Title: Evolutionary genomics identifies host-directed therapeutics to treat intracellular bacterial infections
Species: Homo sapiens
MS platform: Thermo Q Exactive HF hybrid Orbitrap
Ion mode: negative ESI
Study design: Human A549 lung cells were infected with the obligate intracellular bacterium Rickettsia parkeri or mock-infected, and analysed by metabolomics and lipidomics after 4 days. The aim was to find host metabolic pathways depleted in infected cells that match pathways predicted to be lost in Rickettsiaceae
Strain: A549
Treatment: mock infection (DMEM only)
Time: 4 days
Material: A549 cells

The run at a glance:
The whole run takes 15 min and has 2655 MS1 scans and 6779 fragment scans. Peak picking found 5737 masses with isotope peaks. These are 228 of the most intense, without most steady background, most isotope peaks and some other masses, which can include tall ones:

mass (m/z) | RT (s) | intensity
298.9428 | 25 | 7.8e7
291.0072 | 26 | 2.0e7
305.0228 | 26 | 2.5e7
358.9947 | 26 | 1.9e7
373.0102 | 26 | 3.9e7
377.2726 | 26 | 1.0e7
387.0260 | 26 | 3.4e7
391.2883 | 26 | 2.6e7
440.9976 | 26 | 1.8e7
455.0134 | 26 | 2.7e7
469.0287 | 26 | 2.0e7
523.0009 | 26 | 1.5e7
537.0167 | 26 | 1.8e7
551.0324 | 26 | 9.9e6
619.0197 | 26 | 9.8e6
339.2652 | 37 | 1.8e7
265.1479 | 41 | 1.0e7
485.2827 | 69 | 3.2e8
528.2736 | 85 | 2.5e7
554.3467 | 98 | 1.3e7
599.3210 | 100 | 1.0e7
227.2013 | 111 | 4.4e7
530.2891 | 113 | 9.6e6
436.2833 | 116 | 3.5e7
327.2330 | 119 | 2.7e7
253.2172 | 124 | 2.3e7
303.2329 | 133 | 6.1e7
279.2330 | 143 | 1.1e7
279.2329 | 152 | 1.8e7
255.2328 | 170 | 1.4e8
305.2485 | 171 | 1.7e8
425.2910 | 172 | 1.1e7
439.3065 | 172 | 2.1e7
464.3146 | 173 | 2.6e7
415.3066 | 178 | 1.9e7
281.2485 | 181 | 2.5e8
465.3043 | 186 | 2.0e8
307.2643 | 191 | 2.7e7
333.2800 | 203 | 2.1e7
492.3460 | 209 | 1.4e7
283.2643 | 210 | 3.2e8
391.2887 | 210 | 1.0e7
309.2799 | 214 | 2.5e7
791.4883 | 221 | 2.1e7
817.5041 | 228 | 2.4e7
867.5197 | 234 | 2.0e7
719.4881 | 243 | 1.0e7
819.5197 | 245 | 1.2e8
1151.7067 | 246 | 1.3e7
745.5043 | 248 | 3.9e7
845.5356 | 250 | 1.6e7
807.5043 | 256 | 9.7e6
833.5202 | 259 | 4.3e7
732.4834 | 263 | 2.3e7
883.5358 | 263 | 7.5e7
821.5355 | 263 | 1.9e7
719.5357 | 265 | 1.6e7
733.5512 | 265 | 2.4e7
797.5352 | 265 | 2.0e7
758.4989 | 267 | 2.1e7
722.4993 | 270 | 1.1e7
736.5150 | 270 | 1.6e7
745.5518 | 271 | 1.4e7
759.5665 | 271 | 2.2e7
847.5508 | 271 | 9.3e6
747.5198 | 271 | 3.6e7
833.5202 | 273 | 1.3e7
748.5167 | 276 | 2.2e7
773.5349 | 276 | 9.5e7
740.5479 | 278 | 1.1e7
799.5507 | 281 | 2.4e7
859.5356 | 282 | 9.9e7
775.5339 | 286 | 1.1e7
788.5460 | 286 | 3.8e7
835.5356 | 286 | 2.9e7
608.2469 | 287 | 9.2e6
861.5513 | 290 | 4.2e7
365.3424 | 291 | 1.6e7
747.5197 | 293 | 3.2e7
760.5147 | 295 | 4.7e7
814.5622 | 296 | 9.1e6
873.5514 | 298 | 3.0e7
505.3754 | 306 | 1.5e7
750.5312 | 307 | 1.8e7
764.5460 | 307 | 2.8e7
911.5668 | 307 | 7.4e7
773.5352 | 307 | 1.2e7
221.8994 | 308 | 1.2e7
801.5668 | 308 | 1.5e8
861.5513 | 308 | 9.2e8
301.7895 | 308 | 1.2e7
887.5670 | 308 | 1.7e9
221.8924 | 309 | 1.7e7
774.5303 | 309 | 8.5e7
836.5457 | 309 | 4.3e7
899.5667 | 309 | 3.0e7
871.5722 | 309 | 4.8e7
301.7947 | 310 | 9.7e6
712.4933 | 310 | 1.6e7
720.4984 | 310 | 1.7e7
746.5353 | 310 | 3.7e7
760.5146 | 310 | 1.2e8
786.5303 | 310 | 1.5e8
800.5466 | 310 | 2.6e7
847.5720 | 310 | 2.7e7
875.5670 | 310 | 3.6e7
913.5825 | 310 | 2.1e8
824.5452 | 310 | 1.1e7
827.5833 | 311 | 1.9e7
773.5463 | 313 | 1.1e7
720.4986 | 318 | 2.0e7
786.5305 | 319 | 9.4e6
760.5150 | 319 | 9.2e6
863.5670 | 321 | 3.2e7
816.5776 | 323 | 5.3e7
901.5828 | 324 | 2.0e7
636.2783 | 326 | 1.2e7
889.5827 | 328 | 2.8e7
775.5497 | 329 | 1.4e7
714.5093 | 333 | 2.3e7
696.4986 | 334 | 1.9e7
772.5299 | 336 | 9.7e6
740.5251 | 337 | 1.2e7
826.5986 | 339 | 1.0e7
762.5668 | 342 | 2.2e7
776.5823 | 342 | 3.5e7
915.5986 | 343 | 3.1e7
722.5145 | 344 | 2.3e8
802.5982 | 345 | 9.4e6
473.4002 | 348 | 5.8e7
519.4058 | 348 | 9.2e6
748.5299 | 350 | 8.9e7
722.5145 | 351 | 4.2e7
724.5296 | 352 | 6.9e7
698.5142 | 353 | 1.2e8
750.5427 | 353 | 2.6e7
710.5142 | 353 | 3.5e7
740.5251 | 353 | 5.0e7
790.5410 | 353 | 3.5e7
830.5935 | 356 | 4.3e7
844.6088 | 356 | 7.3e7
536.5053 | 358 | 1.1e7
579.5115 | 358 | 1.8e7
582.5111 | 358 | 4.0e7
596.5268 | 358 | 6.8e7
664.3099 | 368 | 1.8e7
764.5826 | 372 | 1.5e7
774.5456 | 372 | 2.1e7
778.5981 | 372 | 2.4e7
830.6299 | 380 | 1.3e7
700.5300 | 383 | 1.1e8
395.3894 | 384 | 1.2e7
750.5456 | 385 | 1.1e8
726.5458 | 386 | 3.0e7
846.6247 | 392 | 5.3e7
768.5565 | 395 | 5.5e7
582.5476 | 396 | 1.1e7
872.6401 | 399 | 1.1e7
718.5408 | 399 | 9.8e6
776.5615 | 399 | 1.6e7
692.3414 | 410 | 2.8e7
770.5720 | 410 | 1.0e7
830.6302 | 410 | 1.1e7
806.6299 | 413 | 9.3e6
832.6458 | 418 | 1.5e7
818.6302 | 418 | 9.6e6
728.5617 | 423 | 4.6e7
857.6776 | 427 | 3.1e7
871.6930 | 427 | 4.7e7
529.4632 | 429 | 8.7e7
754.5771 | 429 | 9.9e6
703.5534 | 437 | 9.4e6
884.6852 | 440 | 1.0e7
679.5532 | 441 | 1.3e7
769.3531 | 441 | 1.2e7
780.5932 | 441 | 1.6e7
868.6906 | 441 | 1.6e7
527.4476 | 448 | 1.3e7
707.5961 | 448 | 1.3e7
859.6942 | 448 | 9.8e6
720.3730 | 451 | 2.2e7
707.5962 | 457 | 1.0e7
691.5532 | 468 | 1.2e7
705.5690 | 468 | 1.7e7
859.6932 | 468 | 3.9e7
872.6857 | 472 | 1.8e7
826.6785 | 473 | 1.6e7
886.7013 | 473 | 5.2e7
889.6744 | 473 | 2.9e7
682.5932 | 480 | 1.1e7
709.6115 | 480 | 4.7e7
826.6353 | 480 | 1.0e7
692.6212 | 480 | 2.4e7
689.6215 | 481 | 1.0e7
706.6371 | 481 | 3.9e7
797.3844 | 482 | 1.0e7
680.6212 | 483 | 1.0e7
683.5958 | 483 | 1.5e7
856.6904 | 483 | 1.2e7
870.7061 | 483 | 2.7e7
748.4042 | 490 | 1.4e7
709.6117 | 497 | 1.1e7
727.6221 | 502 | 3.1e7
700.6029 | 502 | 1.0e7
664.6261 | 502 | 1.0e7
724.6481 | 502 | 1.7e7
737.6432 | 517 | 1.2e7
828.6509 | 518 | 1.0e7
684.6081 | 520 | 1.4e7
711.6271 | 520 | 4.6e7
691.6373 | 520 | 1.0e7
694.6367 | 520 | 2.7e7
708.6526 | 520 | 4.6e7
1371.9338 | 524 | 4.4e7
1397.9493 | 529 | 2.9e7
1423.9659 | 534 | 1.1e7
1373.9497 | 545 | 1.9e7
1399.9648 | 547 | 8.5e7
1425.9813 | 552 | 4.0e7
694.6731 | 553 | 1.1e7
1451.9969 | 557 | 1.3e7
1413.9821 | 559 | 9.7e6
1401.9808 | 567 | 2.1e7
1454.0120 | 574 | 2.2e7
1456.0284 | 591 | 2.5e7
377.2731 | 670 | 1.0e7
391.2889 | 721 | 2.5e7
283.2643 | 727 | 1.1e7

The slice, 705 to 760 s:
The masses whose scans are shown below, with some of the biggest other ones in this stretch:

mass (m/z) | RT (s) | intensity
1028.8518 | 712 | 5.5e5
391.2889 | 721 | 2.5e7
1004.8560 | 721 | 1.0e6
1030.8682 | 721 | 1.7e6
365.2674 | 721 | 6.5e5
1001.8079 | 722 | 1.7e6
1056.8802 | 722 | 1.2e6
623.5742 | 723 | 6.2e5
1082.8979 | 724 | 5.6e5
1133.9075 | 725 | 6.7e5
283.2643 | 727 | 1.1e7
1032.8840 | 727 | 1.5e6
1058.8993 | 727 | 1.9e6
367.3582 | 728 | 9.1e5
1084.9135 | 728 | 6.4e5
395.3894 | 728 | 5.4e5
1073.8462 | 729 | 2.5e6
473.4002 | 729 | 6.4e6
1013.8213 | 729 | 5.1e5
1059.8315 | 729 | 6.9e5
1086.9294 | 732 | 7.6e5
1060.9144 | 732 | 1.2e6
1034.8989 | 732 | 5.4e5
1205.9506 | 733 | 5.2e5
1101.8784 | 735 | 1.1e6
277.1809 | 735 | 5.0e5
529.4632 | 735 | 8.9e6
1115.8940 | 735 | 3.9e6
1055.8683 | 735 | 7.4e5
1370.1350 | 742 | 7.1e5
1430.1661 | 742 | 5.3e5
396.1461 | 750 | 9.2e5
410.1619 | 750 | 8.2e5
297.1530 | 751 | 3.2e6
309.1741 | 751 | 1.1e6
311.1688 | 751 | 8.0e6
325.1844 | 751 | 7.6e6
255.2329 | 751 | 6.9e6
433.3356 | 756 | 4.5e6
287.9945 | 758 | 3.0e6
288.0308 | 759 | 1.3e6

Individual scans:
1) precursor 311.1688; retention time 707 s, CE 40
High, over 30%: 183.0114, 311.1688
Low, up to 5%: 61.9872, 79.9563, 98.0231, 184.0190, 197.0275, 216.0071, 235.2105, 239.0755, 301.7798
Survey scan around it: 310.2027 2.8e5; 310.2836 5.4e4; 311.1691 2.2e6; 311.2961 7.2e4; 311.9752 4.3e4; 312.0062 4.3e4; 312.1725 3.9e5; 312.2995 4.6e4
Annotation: Ion C17H27O3S-, likely [M-H]- of C17H28O3S; structure open. Confidence 0.97. Class: Benzene and substituted derivatives.
Ranked candidates for C17H28O3S [M-H]-:
- 4-undecan-3-ylbenzenesulfonic acid, CCCCCCCCC(CC)c1ccc(S(=O)(=O)O)cc1 (13%)
- 4-undecan-6-ylbenzenesulfonic acid, CCCCCC(CCCCC)c1ccc(S(=O)(=O)O)cc1 (11%)
- C11-LAS, CCCCCCC(CCCC)c1ccc(S(=O)(=O)O)cc1 (7%)
- 4-undecan-2-ylbenzenesulfonic acid, CCCCCCCCCC(C)c1ccc(S(=O)(=O)O)cc1 (7%)
- other (62%)
Peaks:
- m/z 183.0114 C8H7O3S-
- m/z 311.1688 C17H27O3S- precursor

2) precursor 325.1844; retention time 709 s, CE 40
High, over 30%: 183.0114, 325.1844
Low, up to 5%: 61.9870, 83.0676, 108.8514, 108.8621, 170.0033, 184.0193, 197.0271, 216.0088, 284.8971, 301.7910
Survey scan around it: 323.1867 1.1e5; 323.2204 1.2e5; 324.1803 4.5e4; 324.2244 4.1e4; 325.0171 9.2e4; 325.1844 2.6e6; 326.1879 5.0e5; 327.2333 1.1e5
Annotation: Ion formula C18H29O3S-; adduct and structure open. Confidence 1.00. Class: Benzene and substituted derivatives.
Peaks:
- m/z 183.0114 C8H7O3S-
- m/z 197.0271 C9H9O3S-
- m/z 325.1844 C18H29O3S- precursor

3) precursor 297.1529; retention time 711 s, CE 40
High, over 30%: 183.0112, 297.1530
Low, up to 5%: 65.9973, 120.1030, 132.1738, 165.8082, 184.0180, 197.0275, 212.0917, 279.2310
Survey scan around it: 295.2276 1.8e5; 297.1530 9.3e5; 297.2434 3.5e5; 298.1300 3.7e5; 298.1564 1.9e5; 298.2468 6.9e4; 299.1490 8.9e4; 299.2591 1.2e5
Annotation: Best ion formula, uncertain: C16H25O3S-. A better scan would help confirm this. Confidence 0.71.
Ranked candidates for C16H26O3S [M-H]-:
- 4-decan-3-ylbenzenesulfonic acid, CCCCCCCC(CC)c1ccc(S(=O)(=O)O)cc1 (15%)
- 4-(7-methylnonan-3-yl)benzenesulfonic acid, CCC(C)CCCC(CC)c1ccc(S(=O)(=O)O)cc1 (3%)
- other (82%)
Peaks:
- m/z 183.0112 C8H7O3S-
- m/z 197.0275 C9H9O3S-
- m/z 297.1530 C16H25O3S- precursor

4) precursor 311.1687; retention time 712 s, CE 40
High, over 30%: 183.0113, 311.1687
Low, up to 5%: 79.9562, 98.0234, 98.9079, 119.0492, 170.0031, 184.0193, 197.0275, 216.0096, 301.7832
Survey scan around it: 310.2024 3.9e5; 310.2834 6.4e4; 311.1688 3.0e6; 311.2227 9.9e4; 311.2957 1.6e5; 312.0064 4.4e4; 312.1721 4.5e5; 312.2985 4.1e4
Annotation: Ion C17H27O3S-, likely [M-H]- of C17H28O3S; structure open. Confidence 0.99. Class: Benzene and substituted derivatives.
Ranked candidates for C17H28O3S [M-H]-:
- 4-undecan-3-ylbenzenesulfonic acid, CCCCCCCCC(CC)c1ccc(S(=O)(=O)O)cc1 (13%)
- 4-undecan-6-ylbenzenesulfonic acid, CCCCCC(CCCCC)c1ccc(S(=O)(=O)O)cc1 (11%)
- C11-LAS, CCCCCCC(CCCC)c1ccc(S(=O)(=O)O)cc1 (7%)
- 4-undecan-2-ylbenzenesulfonic acid, CCCCCCCCCC(C)c1ccc(S(=O)(=O)O)cc1 (7%)
- other (62%)
Peaks:
- m/z 183.0113 C8H7O3S-
- m/z 184.0193 C8H8O3S-•
- m/z 197.0275 C9H9O3S-
- m/z 311.1687 C17H27O3S- precursor

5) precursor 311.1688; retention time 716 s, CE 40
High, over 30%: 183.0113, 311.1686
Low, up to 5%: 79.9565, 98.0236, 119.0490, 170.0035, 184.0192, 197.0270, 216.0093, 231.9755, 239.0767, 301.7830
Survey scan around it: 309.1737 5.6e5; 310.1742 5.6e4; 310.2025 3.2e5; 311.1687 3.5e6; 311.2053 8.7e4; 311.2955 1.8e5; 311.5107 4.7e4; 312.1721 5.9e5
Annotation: Ion C17H27O3S-, likely [M-H]- of C17H28O3S; structure open. Confidence 0.99. Class: Benzene and substituted derivatives.
Ranked candidates for C17H28O3S [M-H]-:
- 4-undecan-3-ylbenzenesulfonic acid, CCCCCCCCC(CC)c1ccc(S(=O)(=O)O)cc1 (13%)
- 4-undecan-6-ylbenzenesulfonic acid, CCCCCC(CCCCC)c1ccc(S(=O)(=O)O)cc1 (11%)
- C11-LAS, CCCCCCC(CCCC)c1ccc(S(=O)(=O)O)cc1 (7%)
- 4-undecan-2-ylbenzenesulfonic acid, CCCCCCCCCC(C)c1ccc(S(=O)(=O)O)cc1 (7%)
- other (62%)
Peaks:
- m/z 183.0113 C8H7O3S-
- m/z 197.0270 C9H9O3S-
- m/z 311.1686 C17H27O3S- precursor

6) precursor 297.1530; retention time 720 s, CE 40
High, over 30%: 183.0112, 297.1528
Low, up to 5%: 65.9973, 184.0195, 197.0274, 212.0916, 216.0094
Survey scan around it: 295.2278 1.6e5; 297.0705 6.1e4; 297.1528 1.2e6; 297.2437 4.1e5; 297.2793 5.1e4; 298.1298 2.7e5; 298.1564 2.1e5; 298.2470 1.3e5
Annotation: Ion C16H25O3S-, likely [M-H]- of C16H26O3S; structure open. Confidence 0.99. Class: Benzene and substituted derivatives.
Ranked candidates for C16H26O3S [M-H]-:
- 4-decan-3-ylbenzenesulfonic acid, CCCCCCCC(CC)c1ccc(S(=O)(=O)O)cc1 (19%)
- 4-decan-2-ylbenzenesulfonic acid, CCCCCCCCC(C)c1ccc(S(=O)(=O)O)cc1 (7%)
- 4-decylbenzenesulfonic acid, CCCCCCCCCCc1ccc(S(=O)(=O)O)cc1 (5%)
- 4-decan-5-ylbenzenesulfonic acid, CCCCCC(CCCC)c1ccc(S(=O)(=O)O)cc1 (4%)
- C10-LAS, CCCCCCC(CCC)c1ccc(S(=O)(=O)O)cc1 (4%)
- other (61%)
Peaks:
- m/z 183.0112 C8H7O3S-
- m/z 184.0195 C8H8O3S-•
- m/z 197.0274 C9H9O3S-
- m/z 297.1528 C16H25O3S- precursor

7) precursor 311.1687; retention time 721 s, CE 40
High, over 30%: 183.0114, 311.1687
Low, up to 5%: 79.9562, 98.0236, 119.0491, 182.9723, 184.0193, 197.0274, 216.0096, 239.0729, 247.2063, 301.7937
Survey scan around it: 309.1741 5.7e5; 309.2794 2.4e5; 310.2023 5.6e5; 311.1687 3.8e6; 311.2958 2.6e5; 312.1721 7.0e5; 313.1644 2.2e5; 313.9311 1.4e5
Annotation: Ion C17H27O3S-, likely [M-H]- of C17H28O3S; structure open. Confidence 0.99. Class: Benzene and substituted derivatives.
Ranked candidates for C17H28O3S [M-H]-:
- 4-undecan-3-ylbenzenesulfonic acid, CCCCCCCCC(CC)c1ccc(S(=O)(=O)O)cc1 (13%)
- 4-undecan-6-ylbenzenesulfonic acid, CCCCCC(CCCCC)c1ccc(S(=O)(=O)O)cc1 (11%)
- C11-LAS, CCCCCCC(CCCC)c1ccc(S(=O)(=O)O)cc1 (7%)
- 4-undecan-2-ylbenzenesulfonic acid, CCCCCCCCCC(C)c1ccc(S(=O)(=O)O)cc1 (7%)
- other (62%)
Peaks:
- m/z 183.0114 C8H7O3S-
- m/z 197.0274 C9H9O3S-
- m/z 311.1687 C17H27O3S- precursor

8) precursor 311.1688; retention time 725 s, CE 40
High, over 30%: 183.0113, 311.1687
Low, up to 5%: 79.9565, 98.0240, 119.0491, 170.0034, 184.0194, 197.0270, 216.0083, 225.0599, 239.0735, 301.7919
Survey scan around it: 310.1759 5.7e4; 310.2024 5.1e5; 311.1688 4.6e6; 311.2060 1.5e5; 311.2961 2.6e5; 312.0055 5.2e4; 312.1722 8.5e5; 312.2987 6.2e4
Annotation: Ion C17H27O3S-, likely [M-H]- of C17H28O3S; structure open. Confidence 0.99. Class: Benzene and substituted derivatives.
Ranked candidates for C17H28O3S [M-H]-:
- 4-undecan-3-ylbenzenesulfonic acid, CCCCCCCCC(CC)c1ccc(S(=O)(=O)O)cc1 (13%)
- 4-undecan-6-ylbenzenesulfonic acid, CCCCCC(CCCCC)c1ccc(S(=O)(=O)O)cc1 (11%)
- C11-LAS, CCCCCCC(CCCC)c1ccc(S(=O)(=O)O)cc1 (7%)
- 4-undecan-2-ylbenzenesulfonic acid, CCCCCCCCCC(C)c1ccc(S(=O)(=O)O)cc1 (7%)
- other (62%)
Peaks:
- m/z 183.0113 C8H7O3S-
- m/z 197.0270 C9H9O3S-
- m/z 311.1687 C17H27O3S- precursor

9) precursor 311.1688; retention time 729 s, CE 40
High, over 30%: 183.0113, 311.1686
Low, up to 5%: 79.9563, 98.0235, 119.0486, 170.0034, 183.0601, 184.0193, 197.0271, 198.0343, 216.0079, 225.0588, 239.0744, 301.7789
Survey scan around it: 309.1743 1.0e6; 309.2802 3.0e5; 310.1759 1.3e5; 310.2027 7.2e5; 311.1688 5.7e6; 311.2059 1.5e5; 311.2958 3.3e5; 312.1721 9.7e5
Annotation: Ion C17H27O3S-, likely [M-H]- of C17H28O3S; structure open. Confidence 0.99. Class: Benzene and substituted derivatives.
Ranked candidates for C17H28O3S [M-H]-:
- 4-undecan-3-ylbenzenesulfonic acid, CCCCCCCCC(CC)c1ccc(S(=O)(=O)O)cc1 (13%)
- 4-undecan-6-ylbenzenesulfonic acid, CCCCCC(CCCCC)c1ccc(S(=O)(=O)O)cc1 (11%)
- C11-LAS, CCCCCCC(CCCC)c1ccc(S(=O)(=O)O)cc1 (7%)
- 4-undecan-2-ylbenzenesulfonic acid, CCCCCCCCCC(C)c1ccc(S(=O)(=O)O)cc1 (7%)
- other (62%)
Peaks:
- m/z 183.0113 C8H7O3S-
- m/z 197.0271 C9H9O3S-
- m/z 311.1686 C17H27O3S- precursor

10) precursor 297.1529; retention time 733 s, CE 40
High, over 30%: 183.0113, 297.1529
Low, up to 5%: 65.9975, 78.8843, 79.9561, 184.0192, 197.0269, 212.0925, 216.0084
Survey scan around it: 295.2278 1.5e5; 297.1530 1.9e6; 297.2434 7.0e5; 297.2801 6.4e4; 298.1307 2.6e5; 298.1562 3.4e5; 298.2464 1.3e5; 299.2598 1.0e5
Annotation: Ion C16H25O3S-, likely [M-H]- of C16H26O3S; structure open. Confidence 0.99. Class: Benzene and substituted derivatives.
Ranked candidates for C16H26O3S [M-H]-:
- 4-decan-3-ylbenzenesulfonic acid, CCCCCCCC(CC)c1ccc(S(=O)(=O)O)cc1 (19%)
- 4-decan-2-ylbenzenesulfonic acid, CCCCCCCCC(C)c1ccc(S(=O)(=O)O)cc1 (7%)
- 4-decylbenzenesulfonic acid, CCCCCCCCCCc1ccc(S(=O)(=O)O)cc1 (5%)
- 4-decan-5-ylbenzenesulfonic acid, CCCCCC(CCCC)c1ccc(S(=O)(=O)O)cc1 (4%)
- C10-LAS, CCCCCCC(CCC)c1ccc(S(=O)(=O)O)cc1 (4%)
- other (61%)
Peaks:
- m/z 183.0113 C8H7O3S-
- m/z 184.0192 C8H8O3S-•
- m/z 197.0269 C9H9O3S-
- m/z 297.1529 C16H25O3S- precursor

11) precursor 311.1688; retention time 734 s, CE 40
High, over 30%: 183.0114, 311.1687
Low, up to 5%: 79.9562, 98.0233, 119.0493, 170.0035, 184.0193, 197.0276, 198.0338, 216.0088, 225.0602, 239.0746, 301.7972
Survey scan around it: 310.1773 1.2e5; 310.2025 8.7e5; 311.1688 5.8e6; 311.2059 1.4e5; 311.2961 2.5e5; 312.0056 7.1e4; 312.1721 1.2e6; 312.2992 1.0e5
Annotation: Ion C17H27O3S-, likely [M-H]- of C17H28O3S; structure open. Confidence 0.99. Class: Benzene and substituted derivatives.
Ranked candidates for C17H28O3S [M-H]-:
- 4-undecan-3-ylbenzenesulfonic acid, CCCCCCCCC(CC)c1ccc(S(=O)(=O)O)cc1 (13%)
- 4-undecan-6-ylbenzenesulfonic acid, CCCCCC(CCCCC)c1ccc(S(=O)(=O)O)cc1 (11%)
- C11-LAS, CCCCCCC(CCCC)c1ccc(S(=O)(=O)O)cc1 (7%)
- 4-undecan-2-ylbenzenesulfonic acid, CCCCCCCCCC(C)c1ccc(S(=O)(=O)O)cc1 (7%)
- other (62%)
Peaks:
- m/z 183.0114 C8H7O3S-
- m/z 197.0276 C9H9O3S-
- m/z 311.1687 C17H27O3S- precursor

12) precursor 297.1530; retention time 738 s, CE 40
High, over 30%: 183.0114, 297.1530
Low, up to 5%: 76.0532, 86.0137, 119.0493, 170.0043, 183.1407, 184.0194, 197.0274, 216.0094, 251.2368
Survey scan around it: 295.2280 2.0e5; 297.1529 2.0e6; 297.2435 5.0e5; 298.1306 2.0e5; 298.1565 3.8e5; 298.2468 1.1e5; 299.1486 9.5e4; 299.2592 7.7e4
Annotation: Ion C16H25O3S-, likely [M-H]- of C16H26O3S; structure open. Confidence 0.99. Class: Benzene and substituted derivatives.
Ranked candidates for C16H26O3S [M-H]-:
- 4-decan-3-ylbenzenesulfonic acid, CCCCCCCC(CC)c1ccc(S(=O)(=O)O)cc1 (19%)
- 4-decan-2-ylbenzenesulfonic acid, CCCCCCCCC(C)c1ccc(S(=O)(=O)O)cc1 (7%)
- 4-decylbenzenesulfonic acid, CCCCCCCCCCc1ccc(S(=O)(=O)O)cc1 (5%)
- 4-decan-5-ylbenzenesulfonic acid, CCCCCC(CCCC)c1ccc(S(=O)(=O)O)cc1 (4%)
- C10-LAS, CCCCCCC(CCC)c1ccc(S(=O)(=O)O)cc1 (4%)
- other (61%)
Peaks:
- m/z 183.0114 C8H7O3S-
- m/z 197.0274 C9H9O3S-
- m/z 297.1530 C16H25O3S- precursor

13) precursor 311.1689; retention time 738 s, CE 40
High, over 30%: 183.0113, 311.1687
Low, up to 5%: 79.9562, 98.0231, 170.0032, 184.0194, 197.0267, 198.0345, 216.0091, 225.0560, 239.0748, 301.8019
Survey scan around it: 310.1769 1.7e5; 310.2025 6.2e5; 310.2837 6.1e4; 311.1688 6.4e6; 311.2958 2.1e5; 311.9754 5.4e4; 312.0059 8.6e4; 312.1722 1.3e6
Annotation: Ion C17H27O3S-, likely [M-H]- of C17H28O3S; structure open. Confidence 0.99. Class: Benzene and substituted derivatives.
Ranked candidates for C17H28O3S [M-H]-:
- 4-undecan-3-ylbenzenesulfonic acid, CCCCCCCCC(CC)c1ccc(S(=O)(=O)O)cc1 (13%)
- 4-undecan-6-ylbenzenesulfonic acid, CCCCCC(CCCCC)c1ccc(S(=O)(=O)O)cc1 (11%)
- C11-LAS, CCCCCCC(CCCC)c1ccc(S(=O)(=O)O)cc1 (7%)
- 4-undecan-2-ylbenzenesulfonic acid, CCCCCCCCCC(C)c1ccc(S(=O)(=O)O)cc1 (7%)
- other (62%)
Peaks:
- m/z 183.0113 C8H7O3S-
- m/z 311.1687 C17H27O3S- precursor

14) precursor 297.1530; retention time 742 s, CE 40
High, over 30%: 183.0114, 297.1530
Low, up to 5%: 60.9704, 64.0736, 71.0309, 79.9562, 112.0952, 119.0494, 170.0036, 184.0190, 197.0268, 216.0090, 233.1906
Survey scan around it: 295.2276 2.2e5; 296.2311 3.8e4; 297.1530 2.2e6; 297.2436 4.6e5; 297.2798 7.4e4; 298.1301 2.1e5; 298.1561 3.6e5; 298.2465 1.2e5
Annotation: Ion C16H25O3S-, likely [M-H]- of C16H26O3S; structure open. Confidence 0.99. Class: Benzene and substituted derivatives.
Ranked candidates for C16H26O3S [M-H]-:
- 4-decan-3-ylbenzenesulfonic acid, CCCCCCCC(CC)c1ccc(S(=O)(=O)O)cc1 (19%)
- 4-decan-2-ylbenzenesulfonic acid, CCCCCCCCC(C)c1ccc(S(=O)(=O)O)cc1 (7%)
- 4-decylbenzenesulfonic acid, CCCCCCCCCCc1ccc(S(=O)(=O)O)cc1 (5%)
- 4-decan-5-ylbenzenesulfonic acid, CCCCCC(CCCC)c1ccc(S(=O)(=O)O)cc1 (4%)
- C10-LAS, CCCCCCC(CCC)c1ccc(S(=O)(=O)O)cc1 (4%)
- other (61%)
Peaks:
- m/z 183.0114 C8H7O3S-
- m/z 297.1530 C16H25O3S- precursor

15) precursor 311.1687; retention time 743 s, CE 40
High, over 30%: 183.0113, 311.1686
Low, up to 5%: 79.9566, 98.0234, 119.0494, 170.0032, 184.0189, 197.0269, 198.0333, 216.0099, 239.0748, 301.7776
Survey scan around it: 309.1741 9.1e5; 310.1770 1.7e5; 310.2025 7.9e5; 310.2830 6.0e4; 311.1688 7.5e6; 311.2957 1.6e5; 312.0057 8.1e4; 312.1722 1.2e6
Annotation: Ion C17H27O3S-, likely [M-H]- of C17H28O3S; structure open. Confidence 0.99. Class: Benzene and substituted derivatives.
Ranked candidates for C17H28O3S [M-H]-:
- 4-undecan-3-ylbenzenesulfonic acid, CCCCCCCCC(CC)c1ccc(S(=O)(=O)O)cc1 (13%)
- 4-undecan-6-ylbenzenesulfonic acid, CCCCCC(CCCCC)c1ccc(S(=O)(=O)O)cc1 (11%)
- C11-LAS, CCCCCCC(CCCC)c1ccc(S(=O)(=O)O)cc1 (7%)
- 4-undecan-2-ylbenzenesulfonic acid, CCCCCCCCCC(C)c1ccc(S(=O)(=O)O)cc1 (7%)
- other (62%)
Peaks:
- m/z 183.0113 C8H7O3S-
- m/z 197.0269 C9H9O3S-
- m/z 311.1686 C17H27O3S- precursor

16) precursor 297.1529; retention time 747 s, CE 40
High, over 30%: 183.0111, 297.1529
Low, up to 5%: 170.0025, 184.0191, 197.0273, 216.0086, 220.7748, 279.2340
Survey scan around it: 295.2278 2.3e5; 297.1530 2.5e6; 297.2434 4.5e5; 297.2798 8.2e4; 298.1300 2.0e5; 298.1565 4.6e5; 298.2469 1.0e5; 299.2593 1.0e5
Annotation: Ion C16H25O3S-, likely [M-H]- of C16H26O3S; structure open. Confidence 1.00. Class: Benzene and substituted derivatives.
Ranked candidates for C16H26O3S [M-H]-:
- 4-decan-3-ylbenzenesulfonic acid, CCCCCCCC(CC)c1ccc(S(=O)(=O)O)cc1 (19%)
- 4-decan-2-ylbenzenesulfonic acid, CCCCCCCCC(C)c1ccc(S(=O)(=O)O)cc1 (7%)
- 4-decylbenzenesulfonic acid, CCCCCCCCCCc1ccc(S(=O)(=O)O)cc1 (5%)
- 4-decan-5-ylbenzenesulfonic acid, CCCCCC(CCCC)c1ccc(S(=O)(=O)O)cc1 (4%)
- C10-LAS, CCCCCCC(CCC)c1ccc(S(=O)(=O)O)cc1 (4%)
- other (61%)
Peaks:
- m/z 183.0111 C8H7O3S-
- m/z 184.0191 C8H8O3S-•
- m/z 197.0273 C9H9O3S-
- m/z 297.1529 C16H25O3S- precursor

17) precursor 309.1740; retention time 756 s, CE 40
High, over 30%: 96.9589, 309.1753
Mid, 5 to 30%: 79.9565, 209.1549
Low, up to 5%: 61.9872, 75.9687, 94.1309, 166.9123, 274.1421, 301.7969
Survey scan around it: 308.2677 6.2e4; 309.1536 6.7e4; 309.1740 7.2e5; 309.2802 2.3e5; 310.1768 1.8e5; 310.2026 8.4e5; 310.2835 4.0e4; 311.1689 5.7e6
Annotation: Ion formula C14H29O5S-; adduct and structure open. A better scan would help confirm this.

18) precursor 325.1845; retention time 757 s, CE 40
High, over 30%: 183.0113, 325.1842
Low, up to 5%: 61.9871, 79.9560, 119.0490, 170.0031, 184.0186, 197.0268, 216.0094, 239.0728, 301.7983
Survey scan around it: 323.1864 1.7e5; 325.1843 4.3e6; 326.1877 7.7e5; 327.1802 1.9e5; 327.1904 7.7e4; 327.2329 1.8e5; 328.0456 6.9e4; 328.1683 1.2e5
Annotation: Tentatively 4-dodecan-6-ylbenzenesulfonic acid, CCCCCCC(CCCCC)c1ccc(S(=O)(=O)O)cc1 or a related isomer (C18H30O3S, [M-H]-). Confidence 0.52. Class: Benzene and substituted derivatives.
Peaks:
- m/z 183.0113 C8H7O3S-
- m/z 197.0268 C9H9O3S-
- m/z 325.1842 C18H29O3S- precursor

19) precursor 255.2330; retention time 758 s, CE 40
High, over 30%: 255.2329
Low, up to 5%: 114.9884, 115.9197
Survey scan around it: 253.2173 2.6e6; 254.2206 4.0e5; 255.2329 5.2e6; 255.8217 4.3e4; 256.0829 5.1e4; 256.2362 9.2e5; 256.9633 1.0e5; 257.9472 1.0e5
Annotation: Best ion formula, uncertain: C16H31O2-. A better scan would help confirm this.

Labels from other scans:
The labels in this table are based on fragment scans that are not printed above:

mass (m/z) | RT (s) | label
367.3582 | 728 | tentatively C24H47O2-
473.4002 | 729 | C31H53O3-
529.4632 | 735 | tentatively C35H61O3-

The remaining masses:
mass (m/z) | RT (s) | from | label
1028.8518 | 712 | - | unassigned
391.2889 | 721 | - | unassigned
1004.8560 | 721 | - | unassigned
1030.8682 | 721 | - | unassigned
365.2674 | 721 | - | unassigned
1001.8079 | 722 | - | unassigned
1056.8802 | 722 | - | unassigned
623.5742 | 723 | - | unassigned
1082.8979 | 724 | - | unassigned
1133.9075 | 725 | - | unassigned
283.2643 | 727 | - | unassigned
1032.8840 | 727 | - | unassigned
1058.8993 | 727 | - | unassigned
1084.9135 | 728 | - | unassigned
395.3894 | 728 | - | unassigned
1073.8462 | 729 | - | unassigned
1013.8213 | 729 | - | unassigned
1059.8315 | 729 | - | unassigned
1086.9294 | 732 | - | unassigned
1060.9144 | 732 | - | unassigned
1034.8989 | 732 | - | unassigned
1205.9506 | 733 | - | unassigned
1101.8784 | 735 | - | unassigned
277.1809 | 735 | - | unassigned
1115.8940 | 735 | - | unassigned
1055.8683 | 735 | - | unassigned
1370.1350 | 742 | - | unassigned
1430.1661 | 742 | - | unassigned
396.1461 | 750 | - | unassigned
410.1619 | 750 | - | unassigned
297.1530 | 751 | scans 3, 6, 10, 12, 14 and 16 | probably C16H26O3S [M-H]-
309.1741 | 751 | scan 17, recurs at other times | probably C14H29O5S- (perhaps background, or a peak's tail)
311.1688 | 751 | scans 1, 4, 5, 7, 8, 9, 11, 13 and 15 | probably C17H28O3S [M-H]-
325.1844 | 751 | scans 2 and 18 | tentatively 4-dodecan-6-ylbenzenesulfonic acid or an isomer, C18H30O3S [M-H]-, usually a lab contaminant
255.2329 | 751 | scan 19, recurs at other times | tentatively C16H31O2- (perhaps background, or a peak's tail)
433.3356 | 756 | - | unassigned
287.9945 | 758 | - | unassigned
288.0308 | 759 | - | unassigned